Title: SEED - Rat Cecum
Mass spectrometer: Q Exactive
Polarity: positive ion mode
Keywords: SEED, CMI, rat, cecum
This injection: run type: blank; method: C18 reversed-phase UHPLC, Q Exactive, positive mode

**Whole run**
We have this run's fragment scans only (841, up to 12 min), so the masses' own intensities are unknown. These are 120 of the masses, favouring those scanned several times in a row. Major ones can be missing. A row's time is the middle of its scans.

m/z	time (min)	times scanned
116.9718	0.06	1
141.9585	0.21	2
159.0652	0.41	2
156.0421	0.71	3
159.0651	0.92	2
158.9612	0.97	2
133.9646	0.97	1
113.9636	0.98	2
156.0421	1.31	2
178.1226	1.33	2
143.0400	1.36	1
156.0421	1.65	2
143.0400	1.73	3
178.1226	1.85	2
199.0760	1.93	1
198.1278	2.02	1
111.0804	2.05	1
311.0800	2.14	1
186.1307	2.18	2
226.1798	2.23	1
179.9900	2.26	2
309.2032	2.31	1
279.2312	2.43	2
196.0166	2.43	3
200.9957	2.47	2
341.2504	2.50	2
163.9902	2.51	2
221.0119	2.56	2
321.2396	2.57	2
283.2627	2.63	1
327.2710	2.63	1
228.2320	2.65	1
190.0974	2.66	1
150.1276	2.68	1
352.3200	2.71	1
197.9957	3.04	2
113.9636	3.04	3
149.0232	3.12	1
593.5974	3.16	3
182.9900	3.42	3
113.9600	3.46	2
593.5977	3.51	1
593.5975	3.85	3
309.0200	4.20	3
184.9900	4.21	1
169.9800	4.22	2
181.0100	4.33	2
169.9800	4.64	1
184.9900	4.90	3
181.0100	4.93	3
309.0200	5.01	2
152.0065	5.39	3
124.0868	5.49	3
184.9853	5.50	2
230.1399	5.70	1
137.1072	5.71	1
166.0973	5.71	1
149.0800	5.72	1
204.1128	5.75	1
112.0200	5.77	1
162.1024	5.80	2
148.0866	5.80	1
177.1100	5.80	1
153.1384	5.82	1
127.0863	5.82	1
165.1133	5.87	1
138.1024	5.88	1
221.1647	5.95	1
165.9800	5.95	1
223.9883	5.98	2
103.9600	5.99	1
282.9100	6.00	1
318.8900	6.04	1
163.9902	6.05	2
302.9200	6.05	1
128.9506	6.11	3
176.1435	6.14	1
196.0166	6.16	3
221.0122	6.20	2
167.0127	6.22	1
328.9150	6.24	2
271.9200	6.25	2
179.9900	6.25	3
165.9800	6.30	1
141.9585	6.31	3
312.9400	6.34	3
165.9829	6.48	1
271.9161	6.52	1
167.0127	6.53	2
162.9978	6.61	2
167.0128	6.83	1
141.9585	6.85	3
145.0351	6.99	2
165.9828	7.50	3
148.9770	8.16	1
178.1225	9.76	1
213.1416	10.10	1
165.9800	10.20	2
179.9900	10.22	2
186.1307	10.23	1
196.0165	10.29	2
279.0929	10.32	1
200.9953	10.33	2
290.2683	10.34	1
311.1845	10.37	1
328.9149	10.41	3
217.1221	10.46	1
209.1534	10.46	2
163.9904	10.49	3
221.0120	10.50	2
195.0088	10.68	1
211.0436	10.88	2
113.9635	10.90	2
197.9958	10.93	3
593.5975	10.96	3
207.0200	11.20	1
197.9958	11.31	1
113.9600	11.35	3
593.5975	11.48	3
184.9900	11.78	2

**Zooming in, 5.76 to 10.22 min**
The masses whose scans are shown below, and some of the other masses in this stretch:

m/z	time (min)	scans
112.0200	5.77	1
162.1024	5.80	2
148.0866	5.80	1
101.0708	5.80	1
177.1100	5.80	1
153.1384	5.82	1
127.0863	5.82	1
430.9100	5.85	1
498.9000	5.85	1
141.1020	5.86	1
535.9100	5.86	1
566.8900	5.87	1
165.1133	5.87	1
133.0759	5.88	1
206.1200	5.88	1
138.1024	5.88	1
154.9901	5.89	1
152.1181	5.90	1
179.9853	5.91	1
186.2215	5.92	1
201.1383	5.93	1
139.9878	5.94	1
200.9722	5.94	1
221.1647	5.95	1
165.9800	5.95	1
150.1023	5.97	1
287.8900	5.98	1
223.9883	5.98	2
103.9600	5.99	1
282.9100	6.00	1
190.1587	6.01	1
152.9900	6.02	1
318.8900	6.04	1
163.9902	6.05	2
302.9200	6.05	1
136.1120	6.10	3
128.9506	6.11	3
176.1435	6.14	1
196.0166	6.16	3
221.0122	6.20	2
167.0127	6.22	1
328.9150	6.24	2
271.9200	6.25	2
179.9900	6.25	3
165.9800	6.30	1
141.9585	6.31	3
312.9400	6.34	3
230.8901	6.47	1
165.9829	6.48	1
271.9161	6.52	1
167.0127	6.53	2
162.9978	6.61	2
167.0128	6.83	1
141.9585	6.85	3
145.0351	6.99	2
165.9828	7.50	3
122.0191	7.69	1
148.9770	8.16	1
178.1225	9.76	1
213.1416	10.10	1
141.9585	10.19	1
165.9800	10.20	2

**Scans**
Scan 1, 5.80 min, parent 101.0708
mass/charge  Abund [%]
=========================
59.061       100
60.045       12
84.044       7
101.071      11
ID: C4H9N2O+; most likely C4H8N2O as [M+H]+. No structure assigned. Class: Carboxylic acids and derivatives. This scan alone may not settle the call.
Peak formulas, by exact mass:
  m/z 101.071 C4H9N2O+ precursor
  m/z 84.044 C4H6NO+ loss of NH3
  m/z 60.045 C2H6NO+ loss of C2H3N
  m/z 59.061 C2H7N2+ loss of C2H2O

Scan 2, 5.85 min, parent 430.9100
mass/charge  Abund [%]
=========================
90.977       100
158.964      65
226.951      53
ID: Likely salt cluster ion.

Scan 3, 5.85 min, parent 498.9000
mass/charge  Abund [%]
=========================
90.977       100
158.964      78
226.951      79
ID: Likely salt cluster ion.

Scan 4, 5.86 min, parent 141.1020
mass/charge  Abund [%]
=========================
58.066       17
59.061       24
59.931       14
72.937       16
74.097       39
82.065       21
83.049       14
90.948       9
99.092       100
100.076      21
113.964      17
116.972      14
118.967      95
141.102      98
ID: C7H13N2O+; most likely C7H12N2O as [M+H]+. No structure assigned. This scan alone may not settle the call.
Peak formulas, by exact mass:
  m/z 141.102 C7H13N2O+ precursor
  m/z 100.076 C5H10NO+ loss of C2H3N
  m/z 99.092 C5H11N2+ loss of C2H2O
  m/z 83.049 C5H7O+ loss of C2H6N2
  m/z 82.065 C5H8N+ loss of C2H5NO
  m/z 74.097 C4H12N+ loss of C3HNO
  m/z 59.061 C2H7N2+ loss of C5H6O
  m/z 58.066 C3H8N+ loss of C4H5NO

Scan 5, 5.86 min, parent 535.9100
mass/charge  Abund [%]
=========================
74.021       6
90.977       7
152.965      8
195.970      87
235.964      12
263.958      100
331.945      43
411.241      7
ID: Likely inorganic or metal-containing ion.

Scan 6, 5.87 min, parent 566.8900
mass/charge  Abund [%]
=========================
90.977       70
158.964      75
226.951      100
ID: Likely salt cluster ion.

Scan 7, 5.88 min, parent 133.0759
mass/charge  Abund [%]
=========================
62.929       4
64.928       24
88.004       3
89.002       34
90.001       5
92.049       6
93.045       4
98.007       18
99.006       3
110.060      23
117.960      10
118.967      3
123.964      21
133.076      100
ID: Ion formula probably C8H9N2+. The call may need more than this one scan. Some main peaks are unassigned, so the spectrum may be mixed.

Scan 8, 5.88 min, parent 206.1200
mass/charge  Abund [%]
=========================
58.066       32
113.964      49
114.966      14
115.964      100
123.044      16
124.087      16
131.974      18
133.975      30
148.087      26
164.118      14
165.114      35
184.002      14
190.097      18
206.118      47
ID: No formula scored well. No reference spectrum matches.

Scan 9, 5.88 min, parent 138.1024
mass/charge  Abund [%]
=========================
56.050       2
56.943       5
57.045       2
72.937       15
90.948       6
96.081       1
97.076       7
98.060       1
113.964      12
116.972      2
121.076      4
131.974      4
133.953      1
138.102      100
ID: Ion formula C7H12N3+; adduct and structure open.

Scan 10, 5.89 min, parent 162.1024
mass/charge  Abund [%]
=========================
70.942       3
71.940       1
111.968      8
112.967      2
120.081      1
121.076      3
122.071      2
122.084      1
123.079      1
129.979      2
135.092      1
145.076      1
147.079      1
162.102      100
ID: Ion formula C9H12N3+; adduct and structure open. This scan alone may not settle the call.

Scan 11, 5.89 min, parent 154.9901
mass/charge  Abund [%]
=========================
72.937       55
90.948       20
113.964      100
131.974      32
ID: Likely inorganic or metal-containing ion.

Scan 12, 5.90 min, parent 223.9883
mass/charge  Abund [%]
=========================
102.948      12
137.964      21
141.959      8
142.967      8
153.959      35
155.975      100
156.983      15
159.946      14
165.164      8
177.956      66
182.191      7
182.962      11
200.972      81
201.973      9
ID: Likely inorganic or metal-containing ion.

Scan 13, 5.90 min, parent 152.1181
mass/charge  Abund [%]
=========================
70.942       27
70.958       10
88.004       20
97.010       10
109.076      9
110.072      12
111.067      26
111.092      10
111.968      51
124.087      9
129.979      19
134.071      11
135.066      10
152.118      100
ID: Ion formula probably C8H14N3+.

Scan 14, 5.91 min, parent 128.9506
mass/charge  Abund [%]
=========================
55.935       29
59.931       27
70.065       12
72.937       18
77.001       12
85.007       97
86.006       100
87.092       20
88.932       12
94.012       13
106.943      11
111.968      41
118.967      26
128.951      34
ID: Likely inorganic or metal-containing ion. This scan alone may not settle the call.

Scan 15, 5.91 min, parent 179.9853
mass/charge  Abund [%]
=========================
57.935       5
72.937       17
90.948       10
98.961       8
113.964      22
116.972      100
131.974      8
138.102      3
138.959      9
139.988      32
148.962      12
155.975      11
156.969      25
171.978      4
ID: Likely iron adduct ion: FeC5H6N3O+.

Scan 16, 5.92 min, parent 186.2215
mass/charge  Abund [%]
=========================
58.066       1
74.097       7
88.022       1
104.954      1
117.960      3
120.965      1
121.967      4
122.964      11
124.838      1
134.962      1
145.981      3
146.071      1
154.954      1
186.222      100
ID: Ion formula probably C12H28N+.

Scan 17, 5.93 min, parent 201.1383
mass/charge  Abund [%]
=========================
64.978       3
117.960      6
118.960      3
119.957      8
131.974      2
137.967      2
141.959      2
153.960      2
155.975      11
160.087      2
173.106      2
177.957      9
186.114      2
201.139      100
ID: Likely inorganic or metal-containing ion. This scan alone may not settle the call.

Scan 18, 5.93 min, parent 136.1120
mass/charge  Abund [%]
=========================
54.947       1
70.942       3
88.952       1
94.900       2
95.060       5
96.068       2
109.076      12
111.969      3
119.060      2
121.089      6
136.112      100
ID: Ion formula probably C9H14N+.

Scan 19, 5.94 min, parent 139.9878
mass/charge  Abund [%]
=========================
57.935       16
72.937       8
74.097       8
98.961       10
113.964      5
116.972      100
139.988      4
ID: Likely nickel adduct ion: NiC4H6N2+.

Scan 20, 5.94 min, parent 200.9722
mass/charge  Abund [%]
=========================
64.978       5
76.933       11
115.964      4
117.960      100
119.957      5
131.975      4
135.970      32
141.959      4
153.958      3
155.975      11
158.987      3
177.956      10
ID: Likely inorganic or metal-containing ion.

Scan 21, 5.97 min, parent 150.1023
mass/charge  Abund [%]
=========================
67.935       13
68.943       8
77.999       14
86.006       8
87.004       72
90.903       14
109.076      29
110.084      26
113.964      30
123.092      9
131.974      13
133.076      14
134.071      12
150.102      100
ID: Ion formula C8H12N3+; adduct and structure open. This scan alone may not settle the call.

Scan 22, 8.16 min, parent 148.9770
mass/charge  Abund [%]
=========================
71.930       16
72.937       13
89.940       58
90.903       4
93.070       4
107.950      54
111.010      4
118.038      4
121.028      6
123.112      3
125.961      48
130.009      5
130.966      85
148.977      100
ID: Likely inorganic or metal-containing ion.

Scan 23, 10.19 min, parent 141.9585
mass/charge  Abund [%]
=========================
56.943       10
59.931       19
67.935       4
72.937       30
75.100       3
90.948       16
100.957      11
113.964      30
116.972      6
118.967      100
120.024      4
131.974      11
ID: Likely inorganic or metal-containing ion.

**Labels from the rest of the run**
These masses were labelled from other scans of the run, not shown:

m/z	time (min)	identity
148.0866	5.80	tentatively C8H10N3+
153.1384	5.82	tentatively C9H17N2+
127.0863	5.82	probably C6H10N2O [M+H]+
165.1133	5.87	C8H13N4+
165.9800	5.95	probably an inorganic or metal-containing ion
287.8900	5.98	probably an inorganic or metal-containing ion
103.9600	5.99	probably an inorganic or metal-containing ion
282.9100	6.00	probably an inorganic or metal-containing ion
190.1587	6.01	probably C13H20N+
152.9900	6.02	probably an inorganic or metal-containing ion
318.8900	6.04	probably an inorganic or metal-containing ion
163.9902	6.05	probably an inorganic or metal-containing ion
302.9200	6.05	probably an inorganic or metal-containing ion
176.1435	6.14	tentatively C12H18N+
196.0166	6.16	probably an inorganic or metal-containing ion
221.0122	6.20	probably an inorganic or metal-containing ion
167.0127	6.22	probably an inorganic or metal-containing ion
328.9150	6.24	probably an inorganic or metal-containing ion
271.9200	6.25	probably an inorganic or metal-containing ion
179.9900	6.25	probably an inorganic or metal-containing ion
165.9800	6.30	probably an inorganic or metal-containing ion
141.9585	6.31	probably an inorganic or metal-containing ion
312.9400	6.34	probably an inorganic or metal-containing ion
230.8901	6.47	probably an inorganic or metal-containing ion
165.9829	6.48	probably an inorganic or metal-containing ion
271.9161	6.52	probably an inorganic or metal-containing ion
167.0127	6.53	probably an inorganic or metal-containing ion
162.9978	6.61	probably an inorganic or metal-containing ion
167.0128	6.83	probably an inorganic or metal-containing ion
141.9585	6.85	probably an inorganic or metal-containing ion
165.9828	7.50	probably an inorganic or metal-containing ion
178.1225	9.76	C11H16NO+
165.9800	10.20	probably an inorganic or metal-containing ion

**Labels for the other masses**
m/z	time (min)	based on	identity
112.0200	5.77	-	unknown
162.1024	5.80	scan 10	probably C9H12N3+
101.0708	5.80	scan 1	probably C4H8N2O [M+H]+
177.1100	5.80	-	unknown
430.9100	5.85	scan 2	probably a salt cluster ion
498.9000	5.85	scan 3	probably a salt cluster ion
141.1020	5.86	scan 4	probably C7H12N2O [M+H]+
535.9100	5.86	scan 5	probably an inorganic or metal-containing ion
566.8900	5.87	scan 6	probably a salt cluster ion
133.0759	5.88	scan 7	tentatively C8H9N2+ (the spectrum may be mixed)
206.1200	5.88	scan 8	unknown
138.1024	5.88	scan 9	probably C7H12N3+
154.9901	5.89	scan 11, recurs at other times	probably an inorganic or metal-containing ion (perhaps background, or a peak's tail)
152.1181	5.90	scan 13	tentatively C8H14N3+
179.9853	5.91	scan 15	probably an iron adduct ion
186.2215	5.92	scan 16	tentatively C12H28N+
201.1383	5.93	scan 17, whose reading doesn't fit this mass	unknown
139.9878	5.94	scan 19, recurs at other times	probably a nickel adduct ion (perhaps background, or a peak's tail)
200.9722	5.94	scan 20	probably an inorganic or metal-containing ion
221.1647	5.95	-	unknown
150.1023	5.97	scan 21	probably C8H12N3+
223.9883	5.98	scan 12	probably an inorganic or metal-containing ion
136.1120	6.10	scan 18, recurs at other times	tentatively C9H14N+ (perhaps background, or a peak's tail)
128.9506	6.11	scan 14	probably an inorganic or metal-containing ion
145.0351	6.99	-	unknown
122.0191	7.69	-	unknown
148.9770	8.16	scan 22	probably an inorganic or metal-containing ion
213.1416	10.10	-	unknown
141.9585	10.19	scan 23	probably an inorganic or metal-containing ion